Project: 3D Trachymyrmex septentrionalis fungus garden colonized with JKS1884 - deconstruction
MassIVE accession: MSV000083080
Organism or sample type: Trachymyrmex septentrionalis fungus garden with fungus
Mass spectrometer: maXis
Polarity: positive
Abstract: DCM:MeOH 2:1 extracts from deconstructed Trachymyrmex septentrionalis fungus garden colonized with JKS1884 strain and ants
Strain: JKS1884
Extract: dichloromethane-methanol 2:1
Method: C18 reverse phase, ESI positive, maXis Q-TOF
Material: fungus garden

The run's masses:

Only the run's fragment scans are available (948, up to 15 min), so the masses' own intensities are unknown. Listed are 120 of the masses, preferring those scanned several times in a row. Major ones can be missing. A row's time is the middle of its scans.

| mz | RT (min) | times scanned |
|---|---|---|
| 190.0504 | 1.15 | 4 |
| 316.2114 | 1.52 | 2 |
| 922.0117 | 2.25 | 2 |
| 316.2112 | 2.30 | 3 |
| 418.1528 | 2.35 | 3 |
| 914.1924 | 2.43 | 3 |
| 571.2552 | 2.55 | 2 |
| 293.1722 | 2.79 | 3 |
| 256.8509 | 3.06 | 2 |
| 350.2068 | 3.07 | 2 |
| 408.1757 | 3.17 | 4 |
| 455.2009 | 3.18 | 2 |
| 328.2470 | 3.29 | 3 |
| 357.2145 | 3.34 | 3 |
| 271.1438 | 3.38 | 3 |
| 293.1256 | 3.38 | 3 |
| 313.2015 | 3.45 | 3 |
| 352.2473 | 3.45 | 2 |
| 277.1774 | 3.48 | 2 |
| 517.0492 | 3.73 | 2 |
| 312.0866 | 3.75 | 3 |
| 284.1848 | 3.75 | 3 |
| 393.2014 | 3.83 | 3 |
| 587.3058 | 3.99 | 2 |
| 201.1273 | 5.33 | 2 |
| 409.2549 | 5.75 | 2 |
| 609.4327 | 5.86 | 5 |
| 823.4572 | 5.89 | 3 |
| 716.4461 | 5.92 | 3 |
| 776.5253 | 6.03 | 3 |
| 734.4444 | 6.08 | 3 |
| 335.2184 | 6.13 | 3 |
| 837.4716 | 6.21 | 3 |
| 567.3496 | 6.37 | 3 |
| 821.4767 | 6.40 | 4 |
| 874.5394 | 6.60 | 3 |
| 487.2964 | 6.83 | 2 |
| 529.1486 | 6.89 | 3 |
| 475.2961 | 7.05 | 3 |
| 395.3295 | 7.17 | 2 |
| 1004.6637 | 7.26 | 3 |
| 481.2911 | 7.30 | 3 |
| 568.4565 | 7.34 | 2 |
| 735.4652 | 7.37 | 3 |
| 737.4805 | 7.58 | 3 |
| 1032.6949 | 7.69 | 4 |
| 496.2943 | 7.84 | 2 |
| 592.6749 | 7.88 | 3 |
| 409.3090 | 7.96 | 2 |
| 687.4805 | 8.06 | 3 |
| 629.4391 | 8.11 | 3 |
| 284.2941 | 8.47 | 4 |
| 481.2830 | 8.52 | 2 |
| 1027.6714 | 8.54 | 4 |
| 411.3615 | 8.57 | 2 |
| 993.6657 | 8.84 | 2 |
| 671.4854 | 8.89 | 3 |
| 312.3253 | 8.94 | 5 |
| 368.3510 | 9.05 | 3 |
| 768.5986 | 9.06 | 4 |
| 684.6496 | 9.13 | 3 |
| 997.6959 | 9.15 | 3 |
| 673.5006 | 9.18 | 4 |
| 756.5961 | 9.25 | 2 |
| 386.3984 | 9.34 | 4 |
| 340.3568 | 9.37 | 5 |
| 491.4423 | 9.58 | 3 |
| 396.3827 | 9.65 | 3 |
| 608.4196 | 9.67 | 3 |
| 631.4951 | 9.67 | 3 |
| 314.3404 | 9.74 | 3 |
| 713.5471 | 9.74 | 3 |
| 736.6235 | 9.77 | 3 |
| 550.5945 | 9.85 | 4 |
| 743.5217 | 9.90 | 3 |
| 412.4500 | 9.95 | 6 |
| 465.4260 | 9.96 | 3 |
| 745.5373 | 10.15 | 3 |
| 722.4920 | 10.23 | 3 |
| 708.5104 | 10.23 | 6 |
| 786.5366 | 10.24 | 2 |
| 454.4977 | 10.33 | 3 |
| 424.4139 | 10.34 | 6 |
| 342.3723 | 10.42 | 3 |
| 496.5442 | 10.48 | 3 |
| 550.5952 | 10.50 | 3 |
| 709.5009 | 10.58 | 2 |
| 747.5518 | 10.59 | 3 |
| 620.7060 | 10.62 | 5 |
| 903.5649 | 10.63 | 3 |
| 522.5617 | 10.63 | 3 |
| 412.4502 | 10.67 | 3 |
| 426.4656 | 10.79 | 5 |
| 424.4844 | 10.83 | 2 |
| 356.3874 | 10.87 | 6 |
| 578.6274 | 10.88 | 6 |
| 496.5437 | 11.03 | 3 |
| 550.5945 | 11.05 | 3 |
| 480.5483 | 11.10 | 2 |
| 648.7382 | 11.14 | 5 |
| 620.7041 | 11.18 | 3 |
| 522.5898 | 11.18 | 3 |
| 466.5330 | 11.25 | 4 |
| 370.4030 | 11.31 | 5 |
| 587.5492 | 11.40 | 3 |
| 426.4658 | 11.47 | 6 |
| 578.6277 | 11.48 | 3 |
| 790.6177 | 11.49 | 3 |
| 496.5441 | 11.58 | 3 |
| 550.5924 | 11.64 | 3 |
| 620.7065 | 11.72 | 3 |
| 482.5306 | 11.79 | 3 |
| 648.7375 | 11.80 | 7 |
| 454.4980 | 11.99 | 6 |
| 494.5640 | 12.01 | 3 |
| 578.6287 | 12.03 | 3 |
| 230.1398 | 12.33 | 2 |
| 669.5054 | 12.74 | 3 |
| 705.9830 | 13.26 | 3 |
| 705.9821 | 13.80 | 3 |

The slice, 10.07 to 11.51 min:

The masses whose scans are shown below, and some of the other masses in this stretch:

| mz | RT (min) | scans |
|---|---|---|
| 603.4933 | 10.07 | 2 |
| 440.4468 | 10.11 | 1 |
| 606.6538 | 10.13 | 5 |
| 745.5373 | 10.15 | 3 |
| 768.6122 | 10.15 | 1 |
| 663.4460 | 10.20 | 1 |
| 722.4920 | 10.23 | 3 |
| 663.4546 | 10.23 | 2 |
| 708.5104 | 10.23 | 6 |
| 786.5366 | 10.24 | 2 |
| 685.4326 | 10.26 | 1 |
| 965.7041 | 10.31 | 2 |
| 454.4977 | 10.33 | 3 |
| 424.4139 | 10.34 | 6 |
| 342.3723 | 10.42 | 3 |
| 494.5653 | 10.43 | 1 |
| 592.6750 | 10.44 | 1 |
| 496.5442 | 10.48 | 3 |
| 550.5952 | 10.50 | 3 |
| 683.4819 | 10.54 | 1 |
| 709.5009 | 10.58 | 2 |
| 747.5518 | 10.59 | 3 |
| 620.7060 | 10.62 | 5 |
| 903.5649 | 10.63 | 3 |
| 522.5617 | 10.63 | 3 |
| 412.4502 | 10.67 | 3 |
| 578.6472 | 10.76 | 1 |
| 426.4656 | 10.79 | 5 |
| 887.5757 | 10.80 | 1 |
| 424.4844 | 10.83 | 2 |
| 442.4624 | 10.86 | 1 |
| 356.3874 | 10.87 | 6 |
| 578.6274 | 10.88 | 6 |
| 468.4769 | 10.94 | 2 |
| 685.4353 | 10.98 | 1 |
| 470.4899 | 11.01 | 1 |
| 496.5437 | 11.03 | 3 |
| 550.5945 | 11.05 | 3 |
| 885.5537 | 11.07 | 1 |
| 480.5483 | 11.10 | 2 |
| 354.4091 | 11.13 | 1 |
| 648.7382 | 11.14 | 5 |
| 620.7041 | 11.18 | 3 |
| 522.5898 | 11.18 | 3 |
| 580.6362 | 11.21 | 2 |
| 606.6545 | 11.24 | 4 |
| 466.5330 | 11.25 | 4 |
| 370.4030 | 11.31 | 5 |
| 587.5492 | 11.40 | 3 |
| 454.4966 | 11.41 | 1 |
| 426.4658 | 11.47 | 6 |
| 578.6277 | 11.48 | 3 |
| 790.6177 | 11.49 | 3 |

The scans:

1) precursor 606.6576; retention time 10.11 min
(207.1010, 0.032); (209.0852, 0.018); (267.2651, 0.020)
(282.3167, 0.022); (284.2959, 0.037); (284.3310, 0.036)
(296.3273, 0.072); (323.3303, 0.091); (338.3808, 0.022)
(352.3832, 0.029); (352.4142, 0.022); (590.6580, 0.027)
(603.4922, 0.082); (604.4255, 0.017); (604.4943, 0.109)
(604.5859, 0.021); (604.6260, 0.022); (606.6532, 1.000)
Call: Likely siloxane background ion. This scan alone may not settle the call.

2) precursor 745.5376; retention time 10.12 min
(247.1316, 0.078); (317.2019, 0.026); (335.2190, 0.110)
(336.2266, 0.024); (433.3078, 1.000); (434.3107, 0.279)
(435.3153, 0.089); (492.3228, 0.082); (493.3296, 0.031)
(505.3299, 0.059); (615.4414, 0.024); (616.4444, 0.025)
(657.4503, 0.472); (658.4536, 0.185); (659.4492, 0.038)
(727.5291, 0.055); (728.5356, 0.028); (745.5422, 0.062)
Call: Formula candidates: C43H73N2O8+ 0.35. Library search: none.

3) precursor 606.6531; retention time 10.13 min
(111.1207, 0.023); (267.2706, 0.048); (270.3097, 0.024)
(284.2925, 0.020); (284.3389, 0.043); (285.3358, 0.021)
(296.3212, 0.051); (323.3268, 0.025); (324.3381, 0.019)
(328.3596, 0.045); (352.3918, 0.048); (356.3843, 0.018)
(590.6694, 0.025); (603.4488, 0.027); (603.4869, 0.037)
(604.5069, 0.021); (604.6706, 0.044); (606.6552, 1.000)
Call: Likely siloxane background ion. This scan alone may not settle the call.

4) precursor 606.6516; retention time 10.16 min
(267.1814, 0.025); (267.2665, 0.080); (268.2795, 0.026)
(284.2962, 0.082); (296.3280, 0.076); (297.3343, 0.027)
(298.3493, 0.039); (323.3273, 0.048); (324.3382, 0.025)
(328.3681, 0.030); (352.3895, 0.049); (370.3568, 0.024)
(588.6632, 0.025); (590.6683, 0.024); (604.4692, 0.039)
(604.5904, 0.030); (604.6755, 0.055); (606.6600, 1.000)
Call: Likely siloxane background ion. This scan alone may not settle the call.

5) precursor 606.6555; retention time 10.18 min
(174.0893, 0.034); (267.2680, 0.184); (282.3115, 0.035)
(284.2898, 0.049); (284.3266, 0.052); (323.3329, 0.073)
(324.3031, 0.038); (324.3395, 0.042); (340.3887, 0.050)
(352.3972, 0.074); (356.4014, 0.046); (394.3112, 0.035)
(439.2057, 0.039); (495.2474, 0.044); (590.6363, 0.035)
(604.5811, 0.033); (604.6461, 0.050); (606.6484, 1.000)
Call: Likely siloxane background ion. This scan alone may not settle the call.

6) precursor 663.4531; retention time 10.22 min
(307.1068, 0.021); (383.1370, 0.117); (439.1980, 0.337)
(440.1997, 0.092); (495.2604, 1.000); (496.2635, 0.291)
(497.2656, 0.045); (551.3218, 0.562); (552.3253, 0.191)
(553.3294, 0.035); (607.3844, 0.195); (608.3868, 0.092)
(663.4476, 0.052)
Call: Tentative composition C42H64O4P+. Another ion of the same compound would help confirm this. Some main peaks are unassigned, so the spectrum may be mixed.

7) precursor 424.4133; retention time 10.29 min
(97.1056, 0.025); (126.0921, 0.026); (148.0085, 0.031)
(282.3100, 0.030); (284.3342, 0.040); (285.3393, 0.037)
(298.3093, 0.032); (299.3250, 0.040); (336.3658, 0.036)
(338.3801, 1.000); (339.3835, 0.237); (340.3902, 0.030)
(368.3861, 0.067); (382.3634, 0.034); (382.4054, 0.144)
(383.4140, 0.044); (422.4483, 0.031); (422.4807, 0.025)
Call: Tentative composition C27H54NO2+.
Peak formulas, by exact mass: m/z 382.4054 C25H52NO+ loss of C2H2O; m/z 338.3801 C23H48N+ loss of C4H6O2

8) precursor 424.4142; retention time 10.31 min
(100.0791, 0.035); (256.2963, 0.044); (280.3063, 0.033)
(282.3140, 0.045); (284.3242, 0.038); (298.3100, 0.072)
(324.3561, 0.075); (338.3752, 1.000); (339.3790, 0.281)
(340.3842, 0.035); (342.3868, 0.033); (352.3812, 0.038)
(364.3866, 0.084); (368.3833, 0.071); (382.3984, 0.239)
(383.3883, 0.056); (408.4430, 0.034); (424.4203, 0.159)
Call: Tentative composition C27H54NO2+. This scan alone may not settle the call.

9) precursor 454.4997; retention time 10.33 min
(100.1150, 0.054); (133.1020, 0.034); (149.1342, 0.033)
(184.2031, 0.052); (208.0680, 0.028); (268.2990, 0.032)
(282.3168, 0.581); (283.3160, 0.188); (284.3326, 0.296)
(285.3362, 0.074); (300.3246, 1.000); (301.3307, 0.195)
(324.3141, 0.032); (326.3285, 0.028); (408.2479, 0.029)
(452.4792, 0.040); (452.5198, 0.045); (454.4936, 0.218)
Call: Tentative composition C30H64NO+. This scan alone may not settle the call.

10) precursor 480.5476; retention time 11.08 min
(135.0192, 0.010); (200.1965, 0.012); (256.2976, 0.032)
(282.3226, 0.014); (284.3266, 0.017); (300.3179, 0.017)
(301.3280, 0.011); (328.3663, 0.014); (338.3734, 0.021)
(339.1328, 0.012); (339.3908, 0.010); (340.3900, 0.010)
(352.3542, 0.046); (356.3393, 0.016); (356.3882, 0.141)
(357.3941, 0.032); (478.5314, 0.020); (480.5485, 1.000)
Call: Tentative composition C33H70N+. This scan alone may not settle the call.

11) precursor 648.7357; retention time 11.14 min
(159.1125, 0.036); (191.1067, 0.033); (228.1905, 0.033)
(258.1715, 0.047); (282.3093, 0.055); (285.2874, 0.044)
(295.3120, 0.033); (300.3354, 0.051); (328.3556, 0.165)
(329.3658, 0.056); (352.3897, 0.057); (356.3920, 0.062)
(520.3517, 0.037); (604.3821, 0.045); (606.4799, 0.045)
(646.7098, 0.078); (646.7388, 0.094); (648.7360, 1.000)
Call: Tentative composition C45H94N+. This scan alone may not settle the call.

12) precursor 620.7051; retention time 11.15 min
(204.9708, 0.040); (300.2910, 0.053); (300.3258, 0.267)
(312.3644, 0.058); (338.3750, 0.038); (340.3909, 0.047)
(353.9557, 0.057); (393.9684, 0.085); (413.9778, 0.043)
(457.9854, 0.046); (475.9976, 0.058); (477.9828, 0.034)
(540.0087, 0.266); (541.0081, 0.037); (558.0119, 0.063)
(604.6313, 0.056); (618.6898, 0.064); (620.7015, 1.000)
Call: Likely inorganic or metal-containing ion. This scan alone may not settle the call.

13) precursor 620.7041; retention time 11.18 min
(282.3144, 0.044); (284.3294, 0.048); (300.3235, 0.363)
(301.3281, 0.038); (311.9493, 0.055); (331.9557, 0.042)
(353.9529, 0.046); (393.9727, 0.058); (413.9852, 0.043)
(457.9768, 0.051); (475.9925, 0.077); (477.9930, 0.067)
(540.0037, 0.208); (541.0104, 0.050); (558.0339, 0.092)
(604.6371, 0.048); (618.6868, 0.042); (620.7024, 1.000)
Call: Likely inorganic or metal-containing ion. This scan alone may not settle the call.

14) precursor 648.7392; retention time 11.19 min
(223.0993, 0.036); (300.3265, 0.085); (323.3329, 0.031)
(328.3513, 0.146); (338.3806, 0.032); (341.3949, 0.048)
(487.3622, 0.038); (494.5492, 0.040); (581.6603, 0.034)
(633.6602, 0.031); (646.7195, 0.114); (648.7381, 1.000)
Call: Tentative composition C45H94N+. This scan alone may not settle the call.

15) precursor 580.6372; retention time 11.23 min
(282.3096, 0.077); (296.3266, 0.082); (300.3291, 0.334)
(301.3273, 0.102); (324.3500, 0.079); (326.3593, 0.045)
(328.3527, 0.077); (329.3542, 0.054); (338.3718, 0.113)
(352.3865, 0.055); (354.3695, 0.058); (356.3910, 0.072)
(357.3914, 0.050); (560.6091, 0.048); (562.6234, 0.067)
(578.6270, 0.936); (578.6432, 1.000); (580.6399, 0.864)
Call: Tentative composition C39H82NO+.

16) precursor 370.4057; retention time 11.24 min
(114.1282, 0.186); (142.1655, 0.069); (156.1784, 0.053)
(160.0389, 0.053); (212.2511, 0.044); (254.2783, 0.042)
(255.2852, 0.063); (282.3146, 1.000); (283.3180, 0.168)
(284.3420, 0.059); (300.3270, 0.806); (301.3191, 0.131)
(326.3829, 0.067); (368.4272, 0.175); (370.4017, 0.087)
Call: Tentative composition C24H52NO+.
Peak formulas, by exact mass: m/z 370.4017 C24H52NO+ precursor; m/z 300.3270 C19H42NO+ loss of C5H10; m/z 282.3146 C19H40N+ loss of C5H12O; m/z 114.1282 C7H16N+

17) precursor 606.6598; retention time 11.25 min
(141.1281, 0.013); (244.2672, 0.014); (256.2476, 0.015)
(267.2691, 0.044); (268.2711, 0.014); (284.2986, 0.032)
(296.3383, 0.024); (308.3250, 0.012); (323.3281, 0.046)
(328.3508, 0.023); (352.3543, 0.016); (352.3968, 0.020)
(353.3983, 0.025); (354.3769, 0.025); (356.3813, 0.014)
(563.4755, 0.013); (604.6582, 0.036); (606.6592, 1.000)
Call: Small ions: 141.1281 C9H17O+. Formula: undetermined. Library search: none.

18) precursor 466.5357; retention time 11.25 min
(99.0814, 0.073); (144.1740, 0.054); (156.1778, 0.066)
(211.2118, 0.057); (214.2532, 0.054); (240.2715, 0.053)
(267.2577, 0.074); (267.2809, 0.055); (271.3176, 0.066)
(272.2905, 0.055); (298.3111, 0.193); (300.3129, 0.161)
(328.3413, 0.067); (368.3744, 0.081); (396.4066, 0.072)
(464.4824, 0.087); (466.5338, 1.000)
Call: Tentative composition C32H68N+. This scan alone may not settle the call.

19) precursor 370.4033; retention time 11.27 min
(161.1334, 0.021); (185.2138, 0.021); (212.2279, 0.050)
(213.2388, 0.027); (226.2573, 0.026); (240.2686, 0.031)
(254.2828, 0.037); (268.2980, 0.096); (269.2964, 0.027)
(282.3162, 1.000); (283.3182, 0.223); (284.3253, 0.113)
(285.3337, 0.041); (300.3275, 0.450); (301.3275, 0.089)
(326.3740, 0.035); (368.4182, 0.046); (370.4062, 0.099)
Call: Tentative composition C24H52NO+. This scan alone may not settle the call.
Peak formulas, by exact mass: m/z 370.4062 C24H52NO+ precursor; m/z 300.3275 C19H42NO+ loss of C5H10; m/z 282.3162 C19H40N+ loss of C5H12O

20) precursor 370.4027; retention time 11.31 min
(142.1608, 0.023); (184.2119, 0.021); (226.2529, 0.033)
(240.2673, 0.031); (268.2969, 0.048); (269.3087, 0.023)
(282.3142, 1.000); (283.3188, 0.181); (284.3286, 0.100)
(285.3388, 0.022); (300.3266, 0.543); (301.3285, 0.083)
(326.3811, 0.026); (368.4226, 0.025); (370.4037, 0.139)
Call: Tentative composition C24H52NO+. This scan alone may not settle the call.

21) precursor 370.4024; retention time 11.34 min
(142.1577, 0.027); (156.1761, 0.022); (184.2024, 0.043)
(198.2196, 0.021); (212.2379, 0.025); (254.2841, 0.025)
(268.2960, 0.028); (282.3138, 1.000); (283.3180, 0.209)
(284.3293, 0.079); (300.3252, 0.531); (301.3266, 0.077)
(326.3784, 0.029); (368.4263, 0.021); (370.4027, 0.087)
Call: Tentative composition C24H52NO+. This scan alone may not settle the call.

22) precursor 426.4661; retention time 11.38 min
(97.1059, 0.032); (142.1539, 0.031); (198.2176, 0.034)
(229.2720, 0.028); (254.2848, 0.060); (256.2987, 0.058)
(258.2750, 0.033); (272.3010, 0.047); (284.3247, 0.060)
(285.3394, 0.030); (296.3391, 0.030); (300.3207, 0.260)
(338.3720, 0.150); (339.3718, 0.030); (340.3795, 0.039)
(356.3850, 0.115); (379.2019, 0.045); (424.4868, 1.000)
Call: Composition C28H60NO+; not identified further. This scan alone may not settle the call. Some main peaks are unassigned, so the spectrum may be mixed.

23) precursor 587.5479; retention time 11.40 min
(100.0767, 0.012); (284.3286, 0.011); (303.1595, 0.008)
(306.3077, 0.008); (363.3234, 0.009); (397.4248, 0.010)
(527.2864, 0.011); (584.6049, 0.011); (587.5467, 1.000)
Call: Composition C36H72N2NaO2+; not identified further. Another ion of the same compound would help confirm this.

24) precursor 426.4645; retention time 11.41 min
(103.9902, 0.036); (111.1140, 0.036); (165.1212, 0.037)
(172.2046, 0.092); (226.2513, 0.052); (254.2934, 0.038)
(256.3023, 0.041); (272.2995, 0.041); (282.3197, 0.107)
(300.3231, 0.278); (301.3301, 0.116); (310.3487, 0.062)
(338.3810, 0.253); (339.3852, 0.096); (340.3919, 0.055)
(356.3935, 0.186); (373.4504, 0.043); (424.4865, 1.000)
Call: Tentative composition C28H60NO+. This scan alone may not settle the call. Some main peaks are unassigned, so the spectrum may be mixed.

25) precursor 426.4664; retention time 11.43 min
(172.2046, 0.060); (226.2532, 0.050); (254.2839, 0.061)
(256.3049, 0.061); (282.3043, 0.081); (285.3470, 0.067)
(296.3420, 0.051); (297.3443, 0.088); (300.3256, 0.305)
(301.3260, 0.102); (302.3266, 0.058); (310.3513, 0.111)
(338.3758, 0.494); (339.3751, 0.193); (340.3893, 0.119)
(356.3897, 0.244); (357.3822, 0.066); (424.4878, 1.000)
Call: Tentative composition C28H60NO+. This scan alone may not settle the call.

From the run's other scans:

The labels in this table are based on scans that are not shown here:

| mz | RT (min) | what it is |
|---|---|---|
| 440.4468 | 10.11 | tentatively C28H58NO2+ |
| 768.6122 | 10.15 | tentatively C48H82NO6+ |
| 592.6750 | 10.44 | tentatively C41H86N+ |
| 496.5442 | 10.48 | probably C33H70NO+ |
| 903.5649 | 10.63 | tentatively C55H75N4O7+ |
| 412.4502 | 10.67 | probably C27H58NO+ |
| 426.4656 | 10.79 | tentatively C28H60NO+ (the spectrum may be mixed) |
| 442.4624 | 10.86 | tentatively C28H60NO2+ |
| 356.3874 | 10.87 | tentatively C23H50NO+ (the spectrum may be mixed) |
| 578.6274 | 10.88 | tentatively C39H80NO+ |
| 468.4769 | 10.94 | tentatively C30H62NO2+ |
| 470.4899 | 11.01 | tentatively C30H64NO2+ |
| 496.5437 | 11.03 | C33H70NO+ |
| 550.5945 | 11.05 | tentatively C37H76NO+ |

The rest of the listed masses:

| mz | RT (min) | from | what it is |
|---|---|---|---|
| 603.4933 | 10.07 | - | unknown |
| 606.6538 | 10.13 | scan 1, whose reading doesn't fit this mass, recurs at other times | unknown (perhaps background, or a peak's tail) |
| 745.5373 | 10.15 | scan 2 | unknown |
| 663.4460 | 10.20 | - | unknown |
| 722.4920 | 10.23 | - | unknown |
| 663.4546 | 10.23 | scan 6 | tentatively C42H64O4P+ (the spectrum may be mixed) |
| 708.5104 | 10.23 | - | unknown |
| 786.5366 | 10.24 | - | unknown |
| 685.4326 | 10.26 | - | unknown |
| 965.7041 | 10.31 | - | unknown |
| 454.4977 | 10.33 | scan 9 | tentatively C30H64NO+ |
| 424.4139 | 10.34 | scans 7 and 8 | tentatively C27H54NO2+ |
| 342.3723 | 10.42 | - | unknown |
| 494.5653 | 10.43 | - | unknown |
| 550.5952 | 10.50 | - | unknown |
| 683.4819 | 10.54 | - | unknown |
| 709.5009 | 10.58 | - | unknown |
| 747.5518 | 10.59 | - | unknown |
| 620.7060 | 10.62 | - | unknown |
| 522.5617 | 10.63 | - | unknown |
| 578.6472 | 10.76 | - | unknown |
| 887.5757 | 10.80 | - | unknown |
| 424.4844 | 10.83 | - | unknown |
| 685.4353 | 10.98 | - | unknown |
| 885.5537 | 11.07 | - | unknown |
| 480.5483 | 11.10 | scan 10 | tentatively C33H70N+ |
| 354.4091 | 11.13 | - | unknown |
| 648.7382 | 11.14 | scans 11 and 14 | tentatively C45H94N+ |
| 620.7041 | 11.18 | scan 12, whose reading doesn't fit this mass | unknown |
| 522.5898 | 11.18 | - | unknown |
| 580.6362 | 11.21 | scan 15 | tentatively C39H82NO+ |
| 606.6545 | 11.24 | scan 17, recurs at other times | unknown (perhaps background, or a peak's tail) |
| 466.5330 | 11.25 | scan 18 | tentatively C32H68N+ |
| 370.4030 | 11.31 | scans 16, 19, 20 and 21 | tentatively C24H52NO+ |
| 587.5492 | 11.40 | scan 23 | probably C36H72N2NaO2+ |
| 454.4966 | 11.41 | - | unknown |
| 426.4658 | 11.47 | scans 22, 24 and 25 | probably C28H60NO+ (the spectrum may be mixed) |
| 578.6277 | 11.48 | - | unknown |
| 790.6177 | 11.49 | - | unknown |